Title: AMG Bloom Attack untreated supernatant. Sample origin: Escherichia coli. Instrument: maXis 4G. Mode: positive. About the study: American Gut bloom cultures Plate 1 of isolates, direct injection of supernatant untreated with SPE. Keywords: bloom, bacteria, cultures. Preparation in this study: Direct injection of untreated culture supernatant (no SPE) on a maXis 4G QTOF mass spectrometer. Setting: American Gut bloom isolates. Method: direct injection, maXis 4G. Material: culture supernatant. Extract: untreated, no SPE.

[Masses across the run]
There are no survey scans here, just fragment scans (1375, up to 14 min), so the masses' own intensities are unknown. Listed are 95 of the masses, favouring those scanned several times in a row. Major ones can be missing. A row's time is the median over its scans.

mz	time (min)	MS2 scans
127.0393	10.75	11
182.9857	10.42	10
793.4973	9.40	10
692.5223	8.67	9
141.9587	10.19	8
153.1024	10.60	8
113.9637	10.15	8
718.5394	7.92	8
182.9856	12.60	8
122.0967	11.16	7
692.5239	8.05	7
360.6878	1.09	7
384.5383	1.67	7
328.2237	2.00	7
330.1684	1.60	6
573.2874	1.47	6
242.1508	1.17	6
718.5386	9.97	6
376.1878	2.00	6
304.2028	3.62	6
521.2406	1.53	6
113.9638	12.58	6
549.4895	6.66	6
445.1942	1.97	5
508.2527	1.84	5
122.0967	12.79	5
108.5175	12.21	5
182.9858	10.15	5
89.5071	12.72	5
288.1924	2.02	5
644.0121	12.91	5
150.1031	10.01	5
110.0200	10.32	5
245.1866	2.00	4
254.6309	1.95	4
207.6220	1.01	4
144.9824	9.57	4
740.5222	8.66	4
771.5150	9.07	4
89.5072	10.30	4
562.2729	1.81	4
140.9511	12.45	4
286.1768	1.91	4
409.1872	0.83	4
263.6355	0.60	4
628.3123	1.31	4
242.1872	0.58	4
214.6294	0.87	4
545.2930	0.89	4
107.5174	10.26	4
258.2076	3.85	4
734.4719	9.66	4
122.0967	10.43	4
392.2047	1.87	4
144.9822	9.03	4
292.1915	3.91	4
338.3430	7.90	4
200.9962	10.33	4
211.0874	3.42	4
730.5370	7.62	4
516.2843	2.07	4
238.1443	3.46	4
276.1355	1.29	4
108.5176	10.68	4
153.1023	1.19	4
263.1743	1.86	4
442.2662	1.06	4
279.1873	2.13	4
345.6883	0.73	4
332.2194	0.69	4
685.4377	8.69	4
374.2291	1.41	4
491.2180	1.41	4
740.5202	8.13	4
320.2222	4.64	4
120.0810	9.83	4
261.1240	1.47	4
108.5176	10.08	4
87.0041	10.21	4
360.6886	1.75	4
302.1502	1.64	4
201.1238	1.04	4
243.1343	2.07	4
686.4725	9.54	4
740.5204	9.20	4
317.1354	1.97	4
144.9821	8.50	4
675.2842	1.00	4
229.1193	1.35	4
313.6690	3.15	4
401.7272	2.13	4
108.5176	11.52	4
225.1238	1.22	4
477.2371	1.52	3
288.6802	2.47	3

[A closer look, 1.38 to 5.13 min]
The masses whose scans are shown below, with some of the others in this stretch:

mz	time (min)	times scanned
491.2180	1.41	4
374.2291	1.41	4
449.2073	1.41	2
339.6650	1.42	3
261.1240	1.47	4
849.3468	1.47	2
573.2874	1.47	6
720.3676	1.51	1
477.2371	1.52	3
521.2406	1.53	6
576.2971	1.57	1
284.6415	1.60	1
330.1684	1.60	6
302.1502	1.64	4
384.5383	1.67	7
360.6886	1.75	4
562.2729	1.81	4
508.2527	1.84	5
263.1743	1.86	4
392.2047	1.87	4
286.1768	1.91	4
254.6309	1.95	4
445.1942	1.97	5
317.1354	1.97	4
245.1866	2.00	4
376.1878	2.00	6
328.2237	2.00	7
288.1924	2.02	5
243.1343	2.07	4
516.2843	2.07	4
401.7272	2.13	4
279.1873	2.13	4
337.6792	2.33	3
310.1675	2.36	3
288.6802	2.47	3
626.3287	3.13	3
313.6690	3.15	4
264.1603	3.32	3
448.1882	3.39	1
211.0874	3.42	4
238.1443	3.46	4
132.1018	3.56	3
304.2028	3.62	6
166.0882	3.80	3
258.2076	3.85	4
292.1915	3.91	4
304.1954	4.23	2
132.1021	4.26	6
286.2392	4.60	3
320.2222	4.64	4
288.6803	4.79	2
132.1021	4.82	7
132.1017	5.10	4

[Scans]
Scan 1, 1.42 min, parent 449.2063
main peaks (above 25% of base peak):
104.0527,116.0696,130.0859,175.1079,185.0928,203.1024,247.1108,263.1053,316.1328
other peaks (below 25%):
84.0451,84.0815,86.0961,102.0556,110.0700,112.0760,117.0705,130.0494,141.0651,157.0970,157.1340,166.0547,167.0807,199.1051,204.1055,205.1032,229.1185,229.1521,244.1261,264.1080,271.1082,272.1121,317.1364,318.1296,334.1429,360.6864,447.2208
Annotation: [M+H]+ of C18H32N4O7S; probably CSCCC(NC(=O)C(NC(=O)C(N)C(C)O)C(C)O)C(=O)N1CCCC1C(=O)O or a near isomer. Likely class: Carboxylic acids and derivatives.
Annotated peaks: m/z 334.1429 C13H24N3O5S+ | m/z 318.1296 C12H20N3O7+ | m/z 316.1328 C13H22N3O4S+ | m/z 263.1053 C10H19N2O4S+ | m/z 247.1108 C10H19N2O3S+ | m/z 229.1185 C10H17N2O4+ | m/z 203.1024 C8H15N2O4+ | m/z 199.1051 C4H15N4O5+ | m/z 185.0928 C8H13N2O3+ | m/z 175.1079 C7H15N2O3+ | m/z 167.0807 C8H11N2O2+ | m/z 157.1340 C8H17N2O+ | m/z 157.0970 C7H13N2O2+ | m/z 141.0651 C6H9N2O2+ | m/z 130.0859 C6H12NO2+ | m/z 130.0494 C5H8NO3+ | m/z 112.0760 C6H10NO+ | m/z 104.0527 C4H10NS+ | m/z 102.0556 C4H8NO2+ | m/z 86.0961 C5H12N+ | m/z 84.0815 C5H10N+ | m/z 84.0451 C4H6NO+

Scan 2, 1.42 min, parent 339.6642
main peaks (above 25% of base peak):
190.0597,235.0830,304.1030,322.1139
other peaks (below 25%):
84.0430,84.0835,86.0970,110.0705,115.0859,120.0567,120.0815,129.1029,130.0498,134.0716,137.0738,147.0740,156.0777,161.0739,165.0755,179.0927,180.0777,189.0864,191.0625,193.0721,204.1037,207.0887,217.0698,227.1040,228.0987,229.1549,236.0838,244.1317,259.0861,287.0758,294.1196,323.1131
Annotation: By mass alone: 130.0498 C5H8NO3+, 129.1029 C6H13N2O+, 120.0815 C8H10N+, 115.0859 C5H11N2O+, 86.0970 C5H12N+. No formula scored well. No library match.

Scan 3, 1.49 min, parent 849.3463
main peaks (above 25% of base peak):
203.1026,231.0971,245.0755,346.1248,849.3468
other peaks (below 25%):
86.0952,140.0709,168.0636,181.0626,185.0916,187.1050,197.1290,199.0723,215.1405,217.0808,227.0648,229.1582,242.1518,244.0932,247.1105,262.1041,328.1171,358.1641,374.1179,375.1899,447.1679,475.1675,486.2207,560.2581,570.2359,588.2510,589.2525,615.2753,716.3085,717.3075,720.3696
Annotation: Likely formula C33H52N8O18 ([M+H]+, ion C33H53N8O18+). Likely class: Carboxylic acids and derivatives.
Annotated peaks: m/z 849.3468 C33H53N8O18+ precursor | m/z 231.0971 C9H15N2O5+ | m/z 229.1582 C16H21O+ | m/z 215.1405 C10H19N2O3+ | m/z 203.1026 C8H15N2O4+ | m/z 197.1290 C10H17N2O2+ | m/z 185.0916 C8H13N2O3+ | m/z 181.0626 C11H7N3+• | m/z 140.0709 C7H10NO2+

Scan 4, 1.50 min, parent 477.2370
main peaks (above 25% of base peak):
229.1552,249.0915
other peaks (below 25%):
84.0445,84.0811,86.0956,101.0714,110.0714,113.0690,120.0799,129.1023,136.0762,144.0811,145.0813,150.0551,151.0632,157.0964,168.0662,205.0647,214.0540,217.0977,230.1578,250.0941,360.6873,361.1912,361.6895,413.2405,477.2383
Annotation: Likely formula C20H36N4O7S ([M+H]+, ion C20H37N4O7S+). This scan alone may not settle the call.
Possible structures for C20H36N4O7S [M+H]+ (probability): CCC(C)C(NC(=O)C1CCCN1C(=O)C(CCS(C)=O)NC(=O)C(N)C(C)O)C(=O)O (in silico) (0.07) | CC(C)CC(NC(=O)C1CCCN1C(=O)C(CCS(C)=O)NC(=O)C(N)C(C)O)C(=O)O (in silico) (0.03) | other (0.90)
Annotated peaks: m/z 477.2383 C20H37N4O7S+ precursor | m/z 229.1552 C11H21N2O3+ | m/z 217.0977 C12H13N2O2+ | m/z 214.0540 C9H12NO3S+ | m/z 168.0662 C8H10NO3+ | m/z 157.0964 C7H13N2O2+ | m/z 151.0632 C8H9NO2+• | m/z 150.0551 C8H8NO2+ | m/z 144.0811 C10H10N+

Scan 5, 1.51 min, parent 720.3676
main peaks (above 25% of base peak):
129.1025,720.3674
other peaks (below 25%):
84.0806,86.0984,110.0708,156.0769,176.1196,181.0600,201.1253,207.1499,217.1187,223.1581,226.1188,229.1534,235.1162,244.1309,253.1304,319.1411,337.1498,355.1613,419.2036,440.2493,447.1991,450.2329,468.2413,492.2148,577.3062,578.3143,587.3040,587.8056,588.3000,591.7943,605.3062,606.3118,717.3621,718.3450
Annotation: Likely formula C32H49N9O10 ([M+H]+, ion C32H50N9O10+). This scan alone may not settle the call.
Annotated peaks: m/z 720.3674 C32H50N9O10+ precursor | m/z 587.3040 C25H43N6O10+ | m/z 578.3143 C23H44N7O10+ | m/z 492.2148 C16H30N9O9+ | m/z 253.1304 C11H17N4O3+ | m/z 226.1188 C10H16N3O3+ | m/z 223.1581 C13H21NO2+• | m/z 207.1499 C12H19N2O+ | m/z 181.0600 C8H9N2O3+ | m/z 176.1196 C12H16O+• | m/z 156.0769 C6H10N3O2+ | m/z 129.1025 C6H13N2O+ | m/z 110.0708 C5H8N3+ | m/z 84.0806 C5H10N+

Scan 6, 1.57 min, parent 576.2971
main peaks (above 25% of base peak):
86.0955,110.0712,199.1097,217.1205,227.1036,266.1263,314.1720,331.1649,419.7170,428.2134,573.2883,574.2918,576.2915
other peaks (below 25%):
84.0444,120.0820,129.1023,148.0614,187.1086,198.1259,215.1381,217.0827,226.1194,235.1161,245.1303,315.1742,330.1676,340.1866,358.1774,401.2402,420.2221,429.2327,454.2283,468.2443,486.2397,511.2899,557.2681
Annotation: By mass alone: 86.0955 C5H12N+, 84.0444 C4H6NO+. Often a marker: 86.0955 (leucine or isoleucine immonium); isomers are possible. No formula scored well. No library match.

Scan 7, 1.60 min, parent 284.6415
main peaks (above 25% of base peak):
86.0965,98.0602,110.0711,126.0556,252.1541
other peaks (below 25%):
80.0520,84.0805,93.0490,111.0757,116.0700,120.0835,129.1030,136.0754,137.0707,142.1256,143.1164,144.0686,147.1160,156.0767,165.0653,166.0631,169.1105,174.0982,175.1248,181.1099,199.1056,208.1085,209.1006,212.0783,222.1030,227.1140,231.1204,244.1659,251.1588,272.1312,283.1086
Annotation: By mass alone: 84.0805 C5H10N+. Often a marker: 84.0805 (lysine or pipecolate immonium); isomers are possible. No formula scored well. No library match.

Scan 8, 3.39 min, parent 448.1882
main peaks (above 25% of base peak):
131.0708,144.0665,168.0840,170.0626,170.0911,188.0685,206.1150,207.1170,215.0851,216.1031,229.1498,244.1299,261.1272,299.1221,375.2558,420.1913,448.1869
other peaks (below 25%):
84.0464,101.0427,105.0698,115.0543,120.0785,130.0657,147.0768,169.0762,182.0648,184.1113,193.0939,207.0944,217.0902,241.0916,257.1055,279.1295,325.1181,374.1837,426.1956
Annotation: Mass differences fit CO to 420.1913. By mass alone: 144.0665 C6H10NO3+, 131.0708 C6H11O3+, 130.0657 C9H8N+, 115.0543 C9H7+, 105.0698 C8H9+. Often a marker: 130.0657 (indole methylene); isomers are possible. No formula scored well. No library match.

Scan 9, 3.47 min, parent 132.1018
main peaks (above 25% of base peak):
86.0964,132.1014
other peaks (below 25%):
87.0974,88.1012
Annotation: Likely formula C6H13NO2 ([M+H]+, ion C6H14NO2+). Likely class: Carboxylic acids and derivatives.
Annotated peaks: m/z 132.1014 C6H14NO2+ precursor | m/z 86.0964 C5H12N+

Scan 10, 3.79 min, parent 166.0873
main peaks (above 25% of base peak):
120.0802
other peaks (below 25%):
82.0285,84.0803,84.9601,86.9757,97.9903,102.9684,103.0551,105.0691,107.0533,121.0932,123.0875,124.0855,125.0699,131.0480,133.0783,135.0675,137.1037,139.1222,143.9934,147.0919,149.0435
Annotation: Likely formula C9H11NO2 ([M+H]+, ion C9H12NO2+).
Possible structures (probability): Phenylalanine, NC(Cc1ccccc1)C(=O)O as [M+H]+ (0.21) | Cinnamic acid, O=C(O)C=Cc1ccccc1 as [M+NH4]+ (0.05) | other (0.74)
Annotated peaks: m/z 120.0802 C8H10N+ | m/z 103.0551 C8H7+ | m/z 84.0803 C5H10N+ | m/z 82.0285 C4H4NO+

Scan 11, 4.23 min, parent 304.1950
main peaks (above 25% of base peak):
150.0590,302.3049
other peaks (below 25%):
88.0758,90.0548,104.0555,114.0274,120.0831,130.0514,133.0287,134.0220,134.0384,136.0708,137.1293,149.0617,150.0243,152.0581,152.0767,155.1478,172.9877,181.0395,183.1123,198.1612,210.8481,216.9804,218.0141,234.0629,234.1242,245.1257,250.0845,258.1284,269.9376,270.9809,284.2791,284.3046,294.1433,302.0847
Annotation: Best ion formula, uncertain: C15H30NO3S+. Some main peaks are unassigned, so the spectrum may be mixed.

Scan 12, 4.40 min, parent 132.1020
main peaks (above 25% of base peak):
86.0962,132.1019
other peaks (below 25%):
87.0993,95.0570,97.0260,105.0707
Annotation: Likely formula C6H13NO2 ([M+H]+, ion C6H14NO2+). Likely class: Carboxylic acids and derivatives.
Possible structures for C6H13NO2 [M+H]+ (probability): Leucine, CC(C)CC(N)C(=O)O (0.34) | other (0.66)
Annotated peaks: m/z 132.1019 C6H14NO2+ precursor | m/z 86.0962 C5H12N+

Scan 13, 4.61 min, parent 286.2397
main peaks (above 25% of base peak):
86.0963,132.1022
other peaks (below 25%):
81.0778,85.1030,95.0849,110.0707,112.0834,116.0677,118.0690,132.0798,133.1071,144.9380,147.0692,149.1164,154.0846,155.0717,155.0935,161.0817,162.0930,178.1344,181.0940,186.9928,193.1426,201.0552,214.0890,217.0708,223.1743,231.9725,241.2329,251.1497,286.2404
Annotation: Likely formula C16H31NO3 ([M+H]+, ion C16H32NO3+). Likely class: Carboxylic acids and derivatives.
Annotated peaks: m/z 286.2404 C16H32NO3+ precursor | m/z 149.1164 C7H17O3+ | m/z 132.1022 C6H14NO2+ | m/z 95.0849 C7H11+ | m/z 86.0963 C5H12N+

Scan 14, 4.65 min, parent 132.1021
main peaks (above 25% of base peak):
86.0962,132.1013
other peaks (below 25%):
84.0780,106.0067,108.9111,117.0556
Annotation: Composition C6H14NO2+; not identified further. Likely class: Carboxylic acids and derivatives. Possibly formed in the source.
Annotated peaks: m/z 132.1013 C6H14NO2+ precursor | m/z 86.0962 C5H12N+

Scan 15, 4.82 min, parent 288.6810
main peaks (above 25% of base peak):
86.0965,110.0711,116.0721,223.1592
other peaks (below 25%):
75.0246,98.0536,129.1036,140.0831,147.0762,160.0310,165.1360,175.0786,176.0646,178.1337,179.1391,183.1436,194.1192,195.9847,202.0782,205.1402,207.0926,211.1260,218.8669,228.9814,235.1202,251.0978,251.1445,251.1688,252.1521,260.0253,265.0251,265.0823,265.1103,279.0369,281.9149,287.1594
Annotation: By mass alone: 86.0965 C5H12N+. Often a marker: 86.0965 (leucine or isoleucine immonium); isomers are possible. No formula scored well. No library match.

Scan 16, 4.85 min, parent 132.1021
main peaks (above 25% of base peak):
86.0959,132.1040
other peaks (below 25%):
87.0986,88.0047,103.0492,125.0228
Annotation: Likely formula C6H13NO2 ([M+H]+, ion C6H14NO2+). Likely class: Carboxylic acids and derivatives.
Possible structures for C6H13NO2 [M+H]+ (probability): Leucine, CC(C)CC(N)C(=O)O (0.34) | other (0.66)
Annotated peaks: m/z 86.0959 C5H12N+

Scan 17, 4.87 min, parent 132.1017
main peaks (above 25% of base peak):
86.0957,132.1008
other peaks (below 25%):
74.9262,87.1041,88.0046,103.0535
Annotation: Likely formula C6H13NO2 ([M+H]+, ion C6H14NO2+). Likely class: Carboxylic acids and derivatives.
Possible structures for C6H13NO2 [M+H]+ (probability): Leucine, CC(C)CC(N)C(=O)O (0.34) | Isoleucine, CCC(C)C(N)C(=O)O (0.04) | other (0.62)
Annotated peaks: m/z 132.1008 C6H14NO2+ precursor | m/z 86.0957 C5H12N+

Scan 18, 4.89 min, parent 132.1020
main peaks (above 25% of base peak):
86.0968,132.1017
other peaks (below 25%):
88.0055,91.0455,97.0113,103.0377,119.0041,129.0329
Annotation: Likely formula C6H13NO2 ([M+H]+, ion C6H14NO2+). Likely class: Carboxylic acids and derivatives.
Possible structures for C6H13NO2 [M+H]+ (probability): Leucine, CC(C)CC(N)C(=O)O (0.06) | Isoleucine, CCC(C)C(N)C(=O)O (0.06) | Norleucine, CCCCC(N)C(=O)O (0.04) | other (0.84)
Annotated peaks: m/z 132.1017 C6H14NO2+ precursor | m/z 86.0968 C5H12N+

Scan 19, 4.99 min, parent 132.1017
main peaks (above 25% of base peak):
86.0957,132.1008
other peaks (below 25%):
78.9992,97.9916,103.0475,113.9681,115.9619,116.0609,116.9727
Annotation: Likely formula C6H13NO2 ([M+H]+, ion C6H14NO2+). Likely class: Carboxylic acids and derivatives.
Possible structures for C6H13NO2 [M+H]+ (probability): Leucine, CC(C)CC(N)C(=O)O (0.27) | Isoleucine, CCC(C)C(N)C(=O)O (0.06) | other (0.67)
Annotated peaks: m/z 132.1008 C6H14NO2+ precursor | m/z 86.0957 C5H12N+

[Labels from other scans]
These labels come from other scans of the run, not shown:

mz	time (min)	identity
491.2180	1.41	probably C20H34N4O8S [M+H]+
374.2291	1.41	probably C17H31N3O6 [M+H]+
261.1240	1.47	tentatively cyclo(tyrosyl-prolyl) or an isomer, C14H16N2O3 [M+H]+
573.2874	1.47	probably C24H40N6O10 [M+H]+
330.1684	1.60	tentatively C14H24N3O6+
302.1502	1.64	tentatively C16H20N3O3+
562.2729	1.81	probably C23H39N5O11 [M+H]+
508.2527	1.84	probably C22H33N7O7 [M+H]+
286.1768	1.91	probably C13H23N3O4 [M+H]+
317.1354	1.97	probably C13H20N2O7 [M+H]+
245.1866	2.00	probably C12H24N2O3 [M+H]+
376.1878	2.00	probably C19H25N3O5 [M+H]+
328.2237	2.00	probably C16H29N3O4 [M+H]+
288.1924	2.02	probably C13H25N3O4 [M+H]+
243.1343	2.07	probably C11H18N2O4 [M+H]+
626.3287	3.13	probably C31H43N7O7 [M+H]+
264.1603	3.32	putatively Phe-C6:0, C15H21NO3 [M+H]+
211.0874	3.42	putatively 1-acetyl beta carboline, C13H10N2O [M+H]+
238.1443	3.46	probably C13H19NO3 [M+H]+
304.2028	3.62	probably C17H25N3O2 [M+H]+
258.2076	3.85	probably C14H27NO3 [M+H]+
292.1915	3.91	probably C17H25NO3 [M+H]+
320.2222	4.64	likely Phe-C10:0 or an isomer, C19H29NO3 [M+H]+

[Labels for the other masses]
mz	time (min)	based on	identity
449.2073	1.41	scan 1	likely CSCCC(NC(=O)C(NC(=O)C(N)C(C)O)C(C)O)C(=O)N1CCCC1C(=O)O or an isomer, C18H32N4O7S [M+H]+
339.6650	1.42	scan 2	unknown
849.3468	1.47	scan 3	probably C33H52N8O18 [M+H]+
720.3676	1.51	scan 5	probably C32H49N9O10 [M+H]+
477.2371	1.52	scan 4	probably C20H36N4O7S [M+H]+
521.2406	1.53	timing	probably [2M+H]+ of the molecule that gives 261.1240 (tentatively cyclo(tyrosyl-prolyl) or an isomer)
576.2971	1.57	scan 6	unknown
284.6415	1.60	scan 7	unknown
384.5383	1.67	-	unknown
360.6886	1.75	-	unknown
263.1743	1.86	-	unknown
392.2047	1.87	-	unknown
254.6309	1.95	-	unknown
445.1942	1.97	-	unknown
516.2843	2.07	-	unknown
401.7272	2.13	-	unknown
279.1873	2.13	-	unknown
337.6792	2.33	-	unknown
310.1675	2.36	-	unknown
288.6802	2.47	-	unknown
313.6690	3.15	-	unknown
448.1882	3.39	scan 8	unknown
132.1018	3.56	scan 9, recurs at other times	probably C6H13NO2 [M+H]+ (perhaps background, or a peak's tail)
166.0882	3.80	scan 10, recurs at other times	probably C9H11NO2 [M+H]+ (perhaps background, or a peak's tail)
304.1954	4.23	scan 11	tentatively C15H30NO3S+ (the spectrum may be mixed)
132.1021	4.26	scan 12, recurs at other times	probably C6H13NO2 [M+H]+ (perhaps background, or a peak's tail)
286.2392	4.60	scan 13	probably C16H31NO3 [M+H]+
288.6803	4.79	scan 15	unknown
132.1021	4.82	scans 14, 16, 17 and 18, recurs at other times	probably C6H13NO2 [M+H]+ (perhaps background, or a peak's tail)
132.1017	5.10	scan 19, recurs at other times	probably C6H13NO2 [M+H]+ (perhaps background, or a peak's tail)

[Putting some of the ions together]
- At 1.47 min, 2 masses probably come from one molecule, tentatively cyclo(tyrosyl-prolyl) or an isomer (C14H16N2O3): 261.1240 [M+H]+ and 521.2406 [2M+H]+.